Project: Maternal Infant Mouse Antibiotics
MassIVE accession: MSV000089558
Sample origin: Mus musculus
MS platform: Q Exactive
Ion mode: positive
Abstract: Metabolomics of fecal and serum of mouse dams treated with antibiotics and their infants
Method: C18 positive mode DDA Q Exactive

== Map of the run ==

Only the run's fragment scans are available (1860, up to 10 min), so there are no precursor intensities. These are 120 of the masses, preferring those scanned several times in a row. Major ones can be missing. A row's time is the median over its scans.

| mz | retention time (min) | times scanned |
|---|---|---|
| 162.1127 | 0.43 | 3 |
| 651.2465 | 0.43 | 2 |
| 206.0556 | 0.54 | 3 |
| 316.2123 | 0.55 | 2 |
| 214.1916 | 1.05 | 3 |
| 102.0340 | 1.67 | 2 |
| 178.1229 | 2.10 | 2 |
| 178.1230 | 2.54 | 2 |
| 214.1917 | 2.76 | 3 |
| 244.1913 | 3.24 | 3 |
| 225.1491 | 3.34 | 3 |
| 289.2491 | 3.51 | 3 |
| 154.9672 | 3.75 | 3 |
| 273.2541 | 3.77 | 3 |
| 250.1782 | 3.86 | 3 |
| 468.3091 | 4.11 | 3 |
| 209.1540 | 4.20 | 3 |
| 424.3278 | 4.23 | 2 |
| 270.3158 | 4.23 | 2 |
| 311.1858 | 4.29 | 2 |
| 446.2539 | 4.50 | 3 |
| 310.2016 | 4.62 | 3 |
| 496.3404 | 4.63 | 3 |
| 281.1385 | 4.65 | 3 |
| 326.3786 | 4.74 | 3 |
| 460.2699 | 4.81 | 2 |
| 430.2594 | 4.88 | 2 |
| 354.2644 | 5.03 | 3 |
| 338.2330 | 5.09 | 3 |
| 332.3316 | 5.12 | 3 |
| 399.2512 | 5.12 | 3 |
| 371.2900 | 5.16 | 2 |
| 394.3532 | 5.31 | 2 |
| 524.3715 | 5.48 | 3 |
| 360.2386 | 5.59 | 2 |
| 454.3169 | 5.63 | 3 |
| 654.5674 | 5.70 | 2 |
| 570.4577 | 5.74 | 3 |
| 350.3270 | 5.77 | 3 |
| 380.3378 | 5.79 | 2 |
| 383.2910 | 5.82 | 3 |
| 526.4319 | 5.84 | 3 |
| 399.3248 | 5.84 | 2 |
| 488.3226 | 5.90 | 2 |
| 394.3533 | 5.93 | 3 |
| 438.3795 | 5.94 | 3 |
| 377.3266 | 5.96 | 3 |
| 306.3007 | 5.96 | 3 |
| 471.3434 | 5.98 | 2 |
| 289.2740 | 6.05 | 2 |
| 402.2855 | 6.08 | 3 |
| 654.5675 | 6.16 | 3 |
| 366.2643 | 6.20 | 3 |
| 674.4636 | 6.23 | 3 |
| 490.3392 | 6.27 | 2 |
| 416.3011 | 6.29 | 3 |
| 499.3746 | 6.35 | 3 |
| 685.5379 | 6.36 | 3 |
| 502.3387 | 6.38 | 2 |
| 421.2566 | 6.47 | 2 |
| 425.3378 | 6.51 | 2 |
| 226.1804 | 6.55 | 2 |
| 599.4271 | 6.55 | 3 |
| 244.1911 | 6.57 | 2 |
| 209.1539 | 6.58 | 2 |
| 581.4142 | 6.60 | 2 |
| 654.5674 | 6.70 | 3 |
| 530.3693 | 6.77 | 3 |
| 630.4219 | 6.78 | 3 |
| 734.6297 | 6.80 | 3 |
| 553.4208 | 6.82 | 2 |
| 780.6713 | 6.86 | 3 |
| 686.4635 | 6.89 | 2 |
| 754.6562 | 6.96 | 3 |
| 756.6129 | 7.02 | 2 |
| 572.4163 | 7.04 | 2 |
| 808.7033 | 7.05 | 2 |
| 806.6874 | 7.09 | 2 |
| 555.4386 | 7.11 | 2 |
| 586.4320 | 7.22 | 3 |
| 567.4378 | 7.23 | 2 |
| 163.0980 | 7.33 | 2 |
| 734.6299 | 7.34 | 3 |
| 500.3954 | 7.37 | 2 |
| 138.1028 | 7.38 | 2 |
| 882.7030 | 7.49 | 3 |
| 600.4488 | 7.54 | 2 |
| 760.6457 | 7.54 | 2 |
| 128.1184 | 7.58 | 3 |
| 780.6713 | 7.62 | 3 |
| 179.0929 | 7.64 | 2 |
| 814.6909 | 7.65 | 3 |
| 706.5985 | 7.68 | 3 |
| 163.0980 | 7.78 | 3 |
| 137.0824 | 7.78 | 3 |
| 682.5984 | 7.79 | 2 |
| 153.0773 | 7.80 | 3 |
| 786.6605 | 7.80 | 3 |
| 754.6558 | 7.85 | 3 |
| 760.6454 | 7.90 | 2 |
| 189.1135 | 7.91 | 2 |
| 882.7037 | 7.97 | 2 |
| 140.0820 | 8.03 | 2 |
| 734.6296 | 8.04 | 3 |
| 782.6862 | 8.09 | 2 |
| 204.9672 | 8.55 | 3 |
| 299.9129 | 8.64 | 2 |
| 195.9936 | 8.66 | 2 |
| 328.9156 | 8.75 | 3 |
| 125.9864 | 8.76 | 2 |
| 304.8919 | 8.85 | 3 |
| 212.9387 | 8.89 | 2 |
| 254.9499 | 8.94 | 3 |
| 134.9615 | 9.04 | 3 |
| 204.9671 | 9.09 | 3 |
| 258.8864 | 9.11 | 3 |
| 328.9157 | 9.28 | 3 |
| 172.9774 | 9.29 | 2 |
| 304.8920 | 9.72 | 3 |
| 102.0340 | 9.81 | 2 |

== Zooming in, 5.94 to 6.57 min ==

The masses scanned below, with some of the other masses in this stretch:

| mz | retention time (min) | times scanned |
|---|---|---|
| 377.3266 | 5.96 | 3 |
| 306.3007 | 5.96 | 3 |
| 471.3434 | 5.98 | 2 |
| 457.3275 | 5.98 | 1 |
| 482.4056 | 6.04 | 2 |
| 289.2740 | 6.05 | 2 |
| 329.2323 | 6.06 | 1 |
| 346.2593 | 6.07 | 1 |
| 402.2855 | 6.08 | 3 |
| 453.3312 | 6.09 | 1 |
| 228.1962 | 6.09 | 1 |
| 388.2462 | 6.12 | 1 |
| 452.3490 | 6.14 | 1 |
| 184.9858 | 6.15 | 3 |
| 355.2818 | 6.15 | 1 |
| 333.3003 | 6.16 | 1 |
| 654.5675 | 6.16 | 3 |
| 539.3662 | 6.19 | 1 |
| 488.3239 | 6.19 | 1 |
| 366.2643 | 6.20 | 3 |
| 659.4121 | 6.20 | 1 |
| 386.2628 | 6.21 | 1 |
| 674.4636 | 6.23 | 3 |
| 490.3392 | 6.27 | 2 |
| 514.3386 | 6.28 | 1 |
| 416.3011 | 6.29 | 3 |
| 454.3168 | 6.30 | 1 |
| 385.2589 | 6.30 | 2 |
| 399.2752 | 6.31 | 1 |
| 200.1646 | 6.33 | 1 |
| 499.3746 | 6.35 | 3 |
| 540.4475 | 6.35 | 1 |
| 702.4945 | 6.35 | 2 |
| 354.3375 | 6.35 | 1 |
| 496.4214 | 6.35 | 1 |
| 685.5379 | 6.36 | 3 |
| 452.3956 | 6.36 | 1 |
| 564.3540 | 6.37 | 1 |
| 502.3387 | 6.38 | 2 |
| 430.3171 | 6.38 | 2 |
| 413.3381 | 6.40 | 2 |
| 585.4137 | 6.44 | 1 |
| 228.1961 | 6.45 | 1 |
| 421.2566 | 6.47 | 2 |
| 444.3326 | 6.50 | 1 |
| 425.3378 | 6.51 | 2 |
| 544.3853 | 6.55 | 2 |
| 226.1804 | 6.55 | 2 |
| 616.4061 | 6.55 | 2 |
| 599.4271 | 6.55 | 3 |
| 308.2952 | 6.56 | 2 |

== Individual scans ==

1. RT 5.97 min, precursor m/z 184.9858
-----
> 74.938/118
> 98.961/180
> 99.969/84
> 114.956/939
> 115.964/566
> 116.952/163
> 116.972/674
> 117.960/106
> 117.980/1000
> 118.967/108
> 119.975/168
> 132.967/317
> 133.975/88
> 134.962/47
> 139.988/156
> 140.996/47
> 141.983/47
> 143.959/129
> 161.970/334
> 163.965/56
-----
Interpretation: Likely inorganic or metal-containing ion.

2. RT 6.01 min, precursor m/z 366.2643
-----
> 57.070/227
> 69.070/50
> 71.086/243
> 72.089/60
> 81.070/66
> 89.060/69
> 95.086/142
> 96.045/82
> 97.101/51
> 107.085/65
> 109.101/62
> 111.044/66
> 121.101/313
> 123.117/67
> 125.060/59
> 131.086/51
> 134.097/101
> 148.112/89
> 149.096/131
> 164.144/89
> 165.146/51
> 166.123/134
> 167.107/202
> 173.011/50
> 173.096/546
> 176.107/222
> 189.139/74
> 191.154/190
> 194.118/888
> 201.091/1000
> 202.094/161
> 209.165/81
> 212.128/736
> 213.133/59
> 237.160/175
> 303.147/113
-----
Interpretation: Ion C21H36NO4+, likely [M+H]+ of C21H35NO4; structure open.

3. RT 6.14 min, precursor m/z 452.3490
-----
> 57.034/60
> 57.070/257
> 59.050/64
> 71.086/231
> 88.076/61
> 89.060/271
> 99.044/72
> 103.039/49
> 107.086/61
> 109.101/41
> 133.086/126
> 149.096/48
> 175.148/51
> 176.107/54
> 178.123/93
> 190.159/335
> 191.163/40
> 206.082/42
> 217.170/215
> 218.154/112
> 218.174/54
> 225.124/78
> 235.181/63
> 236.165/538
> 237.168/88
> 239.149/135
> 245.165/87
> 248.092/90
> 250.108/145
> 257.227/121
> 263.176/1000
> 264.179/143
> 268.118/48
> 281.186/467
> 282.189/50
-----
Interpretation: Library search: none. No formula scored well. By mass alone: 133.086 C6H13O3+, 99.044 C5H7O2+, 89.060 C4H9O2+, 71.086 C5H11+, 59.050 C3H7O+.

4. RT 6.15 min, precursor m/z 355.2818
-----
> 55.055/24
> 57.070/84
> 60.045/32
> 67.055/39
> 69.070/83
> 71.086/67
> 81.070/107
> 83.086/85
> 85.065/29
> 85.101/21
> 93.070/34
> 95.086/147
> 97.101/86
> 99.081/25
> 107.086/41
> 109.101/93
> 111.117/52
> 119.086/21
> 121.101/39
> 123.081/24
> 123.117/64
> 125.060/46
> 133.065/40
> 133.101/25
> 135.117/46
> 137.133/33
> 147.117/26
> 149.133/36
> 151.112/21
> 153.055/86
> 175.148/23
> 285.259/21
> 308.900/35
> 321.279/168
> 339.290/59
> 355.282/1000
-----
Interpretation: Ion C19H40NaO4+, likely [M+Na]+ of C19H40O4; structure open. Another ion of the same compound would help confirm this.

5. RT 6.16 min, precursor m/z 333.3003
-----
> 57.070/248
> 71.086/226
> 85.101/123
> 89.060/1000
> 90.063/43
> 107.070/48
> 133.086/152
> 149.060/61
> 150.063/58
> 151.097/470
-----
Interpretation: Appears at about the same time as scan 4, and together they fit one molecule, C19H40O4, as [M+Na]+ there and [M+H]+ here. [M+H]+ of C19H40O4; a weak lead is 2-[2-(2-tridecoxyethoxy)ethoxy]ethanol, CCCCCCCCCCCCCOCCOCCOCCO or something close to it. Likely class: Organooxygen compounds.

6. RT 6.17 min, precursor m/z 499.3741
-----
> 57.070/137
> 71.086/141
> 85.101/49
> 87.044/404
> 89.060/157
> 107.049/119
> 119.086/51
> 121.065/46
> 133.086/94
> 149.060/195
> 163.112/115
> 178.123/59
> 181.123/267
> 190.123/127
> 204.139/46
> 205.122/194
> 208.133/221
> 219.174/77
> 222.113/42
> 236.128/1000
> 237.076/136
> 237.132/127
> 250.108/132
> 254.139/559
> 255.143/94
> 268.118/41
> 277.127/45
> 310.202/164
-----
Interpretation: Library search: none. Formula candidates: C27H51N2O6+ 0.47. By mass alone: 107.049 C7H7O+, 89.060 C4H9O2+, 87.044 C4H7O2+, 71.086 C5H11+, 57.070 C4H9+.

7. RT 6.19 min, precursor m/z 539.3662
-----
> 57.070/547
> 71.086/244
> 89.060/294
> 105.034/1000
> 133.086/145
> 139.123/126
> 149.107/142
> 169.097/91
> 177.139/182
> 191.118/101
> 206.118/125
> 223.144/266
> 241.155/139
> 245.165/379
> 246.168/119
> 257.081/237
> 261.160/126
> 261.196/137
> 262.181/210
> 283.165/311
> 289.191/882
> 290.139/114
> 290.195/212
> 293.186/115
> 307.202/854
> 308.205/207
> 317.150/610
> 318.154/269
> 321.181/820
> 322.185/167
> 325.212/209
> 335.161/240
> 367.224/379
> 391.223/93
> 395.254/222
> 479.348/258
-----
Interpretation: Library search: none. No formula scored well. By mass alone: 149.107 C9H13N2+, 133.086 C6H13O3+, 89.060 C4H9O2+, 71.086 C5H11+, 57.070 C4H9+.

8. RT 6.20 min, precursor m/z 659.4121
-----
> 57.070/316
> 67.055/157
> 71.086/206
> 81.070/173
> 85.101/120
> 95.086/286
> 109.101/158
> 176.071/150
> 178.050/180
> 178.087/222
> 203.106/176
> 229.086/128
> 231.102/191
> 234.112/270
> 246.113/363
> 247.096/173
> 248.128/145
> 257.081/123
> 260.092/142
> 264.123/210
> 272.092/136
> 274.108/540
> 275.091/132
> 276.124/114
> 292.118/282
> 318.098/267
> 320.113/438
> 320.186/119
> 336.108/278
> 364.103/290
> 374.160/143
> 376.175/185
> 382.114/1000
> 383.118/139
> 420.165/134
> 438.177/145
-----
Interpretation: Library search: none. No formula scored well. By mass alone: 109.101 C8H13+, 95.086 C7H11+, 81.070 C6H9+, 71.086 C5H11+, 57.070 C4H9+.

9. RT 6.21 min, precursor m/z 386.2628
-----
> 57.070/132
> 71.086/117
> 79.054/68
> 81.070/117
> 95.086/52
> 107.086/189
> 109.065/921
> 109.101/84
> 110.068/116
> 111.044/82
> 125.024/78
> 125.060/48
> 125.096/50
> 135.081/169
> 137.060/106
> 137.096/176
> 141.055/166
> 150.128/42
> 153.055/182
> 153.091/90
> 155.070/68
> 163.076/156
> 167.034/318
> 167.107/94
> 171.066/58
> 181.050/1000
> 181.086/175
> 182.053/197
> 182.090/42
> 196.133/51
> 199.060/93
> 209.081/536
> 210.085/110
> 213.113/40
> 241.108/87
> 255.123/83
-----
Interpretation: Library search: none. No formula scored well. By mass alone: 153.055 C8H9O3+, 137.096 C9H13O+, 135.081 C9H11O+, 109.065 C7H9O+, 107.086 C8H11+.

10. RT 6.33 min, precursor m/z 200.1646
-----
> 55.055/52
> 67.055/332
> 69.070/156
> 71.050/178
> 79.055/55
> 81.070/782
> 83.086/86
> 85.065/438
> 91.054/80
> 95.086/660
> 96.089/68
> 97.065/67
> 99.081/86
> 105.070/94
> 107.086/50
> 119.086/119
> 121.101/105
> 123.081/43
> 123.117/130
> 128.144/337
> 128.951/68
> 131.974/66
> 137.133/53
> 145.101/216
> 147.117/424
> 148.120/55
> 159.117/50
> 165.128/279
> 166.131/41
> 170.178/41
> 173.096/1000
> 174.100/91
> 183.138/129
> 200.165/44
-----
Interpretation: Ion formula C11H22NO2+; adduct and structure open.

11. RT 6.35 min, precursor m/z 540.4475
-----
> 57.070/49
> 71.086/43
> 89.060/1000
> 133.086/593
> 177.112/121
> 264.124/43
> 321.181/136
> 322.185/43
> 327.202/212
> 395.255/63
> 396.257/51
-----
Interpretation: [M+NH4]+ of C28H58O8; a weak lead is CCCCCCCCCCCCCCOCCOCCOCCOCCOCCOCCOCCO or something close to it. Likely class: Organooxygen compounds.

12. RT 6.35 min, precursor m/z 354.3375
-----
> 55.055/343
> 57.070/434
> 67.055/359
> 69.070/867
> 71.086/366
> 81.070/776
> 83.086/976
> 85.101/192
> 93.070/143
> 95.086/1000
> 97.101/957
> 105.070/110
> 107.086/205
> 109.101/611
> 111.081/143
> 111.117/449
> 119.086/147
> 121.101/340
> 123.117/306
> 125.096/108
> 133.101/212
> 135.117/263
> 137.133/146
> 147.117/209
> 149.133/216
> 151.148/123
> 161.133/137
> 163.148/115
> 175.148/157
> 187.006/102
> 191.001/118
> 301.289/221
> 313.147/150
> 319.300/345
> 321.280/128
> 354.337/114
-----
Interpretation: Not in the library, but it fragments like FA 22:1 amide offset by +15.9949 = +O. So [M+H]+ of C22H43NO2. The scaffold is a hypothesis.

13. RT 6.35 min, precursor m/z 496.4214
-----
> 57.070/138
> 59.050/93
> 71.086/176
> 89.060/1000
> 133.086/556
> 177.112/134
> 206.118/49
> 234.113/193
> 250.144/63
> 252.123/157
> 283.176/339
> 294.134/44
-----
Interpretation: Ion C26H58NO7+, likely [M+NH4]+ of C26H54O7; structure open.
Structure candidates for C26H54O7 [M+NH4]+, most likely first:
3,6,9,12,15,18-Hexaoxadotriacontan-1-ol, CCCCCCCCCCCCCCOCCOCCOCCOCCOCCOCCO 0.16
CCCCCCCCCCCCC(C)OCCOCCOCCOCCOCCOCCO (in silico) 0.07
none of these 0.77

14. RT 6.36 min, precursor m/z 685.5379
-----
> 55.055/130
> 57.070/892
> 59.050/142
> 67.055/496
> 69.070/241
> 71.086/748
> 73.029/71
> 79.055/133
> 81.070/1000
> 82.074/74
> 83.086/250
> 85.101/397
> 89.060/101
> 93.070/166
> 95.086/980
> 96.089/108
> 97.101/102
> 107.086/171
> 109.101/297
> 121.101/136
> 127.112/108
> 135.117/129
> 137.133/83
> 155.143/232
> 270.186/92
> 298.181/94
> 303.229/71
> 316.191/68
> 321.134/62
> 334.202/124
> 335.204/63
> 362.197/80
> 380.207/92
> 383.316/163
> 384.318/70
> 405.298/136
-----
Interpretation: Ion C41H74NaO6+, likely [M+Na]+ of C41H74O6; structure open. Likely class: Glycerolipids.

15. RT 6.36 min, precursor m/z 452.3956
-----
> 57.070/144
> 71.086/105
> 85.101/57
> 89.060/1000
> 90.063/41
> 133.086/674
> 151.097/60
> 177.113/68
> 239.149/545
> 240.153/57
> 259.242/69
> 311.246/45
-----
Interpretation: [M+NH4]+ of C24H50O6; probably CCCCCCCCCCCCCCOCCOCCOCCOCCOCCO or a near isomer. Likely class: Organooxygen compounds.

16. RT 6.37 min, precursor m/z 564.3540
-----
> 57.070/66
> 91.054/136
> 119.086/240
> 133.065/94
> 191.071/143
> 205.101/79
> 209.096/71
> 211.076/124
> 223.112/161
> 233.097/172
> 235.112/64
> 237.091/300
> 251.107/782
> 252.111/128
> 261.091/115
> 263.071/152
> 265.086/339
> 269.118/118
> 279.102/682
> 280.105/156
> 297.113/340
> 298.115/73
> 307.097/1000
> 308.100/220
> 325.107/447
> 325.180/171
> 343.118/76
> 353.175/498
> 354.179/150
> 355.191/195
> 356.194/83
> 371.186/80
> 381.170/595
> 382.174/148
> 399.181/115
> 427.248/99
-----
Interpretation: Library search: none. No formula scored well. By mass alone: 119.086 C9H11+, 91.054 C7H7+, 57.070 C4H9+.

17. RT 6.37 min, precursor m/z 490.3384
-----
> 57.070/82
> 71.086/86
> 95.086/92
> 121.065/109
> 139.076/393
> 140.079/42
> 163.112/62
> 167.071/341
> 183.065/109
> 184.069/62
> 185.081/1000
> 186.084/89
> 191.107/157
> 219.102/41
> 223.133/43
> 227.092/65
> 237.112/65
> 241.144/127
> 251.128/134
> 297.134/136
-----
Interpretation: Ion C25H48NO8+, likely [M+NH4]+ of C25H44O8; structure open.

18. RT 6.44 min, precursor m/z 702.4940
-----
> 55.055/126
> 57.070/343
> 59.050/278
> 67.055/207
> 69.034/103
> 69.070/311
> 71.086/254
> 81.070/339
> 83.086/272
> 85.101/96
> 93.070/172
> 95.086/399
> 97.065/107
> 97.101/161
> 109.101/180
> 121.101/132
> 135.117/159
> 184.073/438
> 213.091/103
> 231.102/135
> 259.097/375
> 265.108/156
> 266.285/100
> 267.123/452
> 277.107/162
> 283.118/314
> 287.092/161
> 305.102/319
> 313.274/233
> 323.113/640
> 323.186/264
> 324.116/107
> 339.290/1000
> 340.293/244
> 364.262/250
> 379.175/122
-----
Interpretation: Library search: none. Formula candidates: C41H68NO8+ 0.72. Top candidate: [M+H]+ of C41H67NO8. Under C41H68NO8+: assigned ions: 339.290 C21H39O3+, 323.113 C16H19O7+, 267.123 C14H19O5+, 259.097 C15H15O4+, 95.086 C7H11+, 57.070 C4H9+.

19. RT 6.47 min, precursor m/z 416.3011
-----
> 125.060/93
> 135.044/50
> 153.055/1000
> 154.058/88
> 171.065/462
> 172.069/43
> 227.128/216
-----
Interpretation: Ion formula C22H42NO6+; adduct and structure open. Likely class: Carboxylic acids and derivatives.

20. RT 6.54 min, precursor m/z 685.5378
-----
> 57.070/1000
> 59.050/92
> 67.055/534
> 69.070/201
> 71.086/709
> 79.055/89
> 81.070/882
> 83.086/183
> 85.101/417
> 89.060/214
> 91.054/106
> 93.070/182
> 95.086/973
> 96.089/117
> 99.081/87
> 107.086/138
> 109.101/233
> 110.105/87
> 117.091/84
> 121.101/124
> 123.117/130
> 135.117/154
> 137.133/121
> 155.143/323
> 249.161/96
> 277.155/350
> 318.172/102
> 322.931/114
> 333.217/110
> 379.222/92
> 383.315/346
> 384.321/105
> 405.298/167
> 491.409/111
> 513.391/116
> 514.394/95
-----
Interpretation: Ion C41H74NaO6+, likely [M+Na]+ of C41H74O6; structure open. Likely class: Glycerolipids.

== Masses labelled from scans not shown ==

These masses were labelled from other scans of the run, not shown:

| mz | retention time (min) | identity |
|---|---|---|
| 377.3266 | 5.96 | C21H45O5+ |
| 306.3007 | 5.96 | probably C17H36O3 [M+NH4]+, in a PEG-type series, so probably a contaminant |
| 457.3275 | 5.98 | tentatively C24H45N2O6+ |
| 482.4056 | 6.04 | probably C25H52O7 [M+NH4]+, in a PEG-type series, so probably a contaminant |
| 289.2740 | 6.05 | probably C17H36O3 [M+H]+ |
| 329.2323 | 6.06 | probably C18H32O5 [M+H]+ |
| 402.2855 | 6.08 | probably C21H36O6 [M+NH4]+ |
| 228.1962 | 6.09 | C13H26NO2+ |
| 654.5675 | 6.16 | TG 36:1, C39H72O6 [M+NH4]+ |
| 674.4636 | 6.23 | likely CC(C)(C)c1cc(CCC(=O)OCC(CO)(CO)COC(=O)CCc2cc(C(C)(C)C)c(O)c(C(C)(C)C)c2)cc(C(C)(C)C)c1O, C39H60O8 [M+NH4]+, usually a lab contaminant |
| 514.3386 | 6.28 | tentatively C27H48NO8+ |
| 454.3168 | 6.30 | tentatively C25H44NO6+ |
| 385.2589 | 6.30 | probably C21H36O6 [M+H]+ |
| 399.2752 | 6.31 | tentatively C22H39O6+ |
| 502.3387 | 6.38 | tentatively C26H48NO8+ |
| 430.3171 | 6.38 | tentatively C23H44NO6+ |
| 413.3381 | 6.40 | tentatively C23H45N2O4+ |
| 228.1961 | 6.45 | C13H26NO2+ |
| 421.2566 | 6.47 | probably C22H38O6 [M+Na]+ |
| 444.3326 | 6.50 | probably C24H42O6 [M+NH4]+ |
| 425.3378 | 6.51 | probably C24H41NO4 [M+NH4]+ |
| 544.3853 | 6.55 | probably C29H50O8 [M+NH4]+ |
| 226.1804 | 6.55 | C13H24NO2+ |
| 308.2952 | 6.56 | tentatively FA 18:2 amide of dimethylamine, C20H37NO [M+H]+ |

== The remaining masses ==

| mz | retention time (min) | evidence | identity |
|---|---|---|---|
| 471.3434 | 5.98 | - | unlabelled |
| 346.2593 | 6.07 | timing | probably [M+NH4]+ of the molecule that gives 329.2323 (C18H32O5) |
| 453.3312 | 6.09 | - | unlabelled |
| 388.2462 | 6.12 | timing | probably [M+Na]+ of the molecule that gives 366.2643 (C21H35NO4) |
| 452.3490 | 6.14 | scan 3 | unlabelled |
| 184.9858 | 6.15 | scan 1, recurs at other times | probably an inorganic or metal-containing ion (perhaps background, or a peak's tail) |
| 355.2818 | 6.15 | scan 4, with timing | probably [M+Na]+ of the molecule that gives 333.3003 (tentatively 2-[2-(2-tridecoxyethoxy)ethoxy]ethanol or an isomer), usually a lab contaminant |
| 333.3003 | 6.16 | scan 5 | tentatively 2-[2-(2-tridecoxyethoxy)ethoxy]ethanol or an isomer, C19H40O4 [M+H]+, usually a lab contaminant |
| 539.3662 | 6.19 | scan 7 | unlabelled |
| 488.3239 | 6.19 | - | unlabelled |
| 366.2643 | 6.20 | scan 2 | probably C21H35NO4 [M+H]+ |
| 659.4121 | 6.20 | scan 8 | unlabelled |
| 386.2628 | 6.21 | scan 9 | unlabelled |
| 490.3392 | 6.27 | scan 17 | probably C25H44O8 [M+NH4]+ |
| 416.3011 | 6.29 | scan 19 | C22H42NO6+ |
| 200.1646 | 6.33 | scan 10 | C11H22NO2+ |
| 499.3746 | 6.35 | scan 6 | unlabelled |
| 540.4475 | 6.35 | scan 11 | tentatively CCCCCCCCCCCCCCOCCOCCOCCOCCOCCOCCOCCO or an isomer, C28H58O8 [M+NH4]+, usually a lab contaminant |
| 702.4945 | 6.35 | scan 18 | unlabelled |
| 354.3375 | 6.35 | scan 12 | probably C22H43NO2 [M+H]+ |
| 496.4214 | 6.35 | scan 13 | probably C26H54O7 [M+NH4]+, in a PEG-type series, so probably a contaminant |
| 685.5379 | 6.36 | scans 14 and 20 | probably C41H74O6 [M+Na]+ |
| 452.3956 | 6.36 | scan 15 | likely CCCCCCCCCCCCCCOCCOCCOCCOCCOCCO or an isomer, C24H50O6 [M+NH4]+, usually a lab contaminant |
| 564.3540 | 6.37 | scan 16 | unlabelled |
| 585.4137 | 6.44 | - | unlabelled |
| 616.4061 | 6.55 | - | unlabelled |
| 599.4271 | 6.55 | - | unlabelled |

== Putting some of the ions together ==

- At 6.06 min, 2 masses probably come from one molecule, C18H32O5: 329.2323 [M+H]+ and 346.2593 [M+NH4]+.
- At 6.16 min, 2 masses probably come from one molecule, tentatively 2-[2-(2-tridecoxyethoxy)ethoxy]ethanol or an isomer (C19H40O4), usually a lab contaminant: 333.3003 [M+H]+ and 355.2818 [M+Na]+.
- At 6.20 min, 2 masses probably come from one molecule, C21H35NO4: 366.2643 [M+H]+ and 388.2462 [M+Na]+.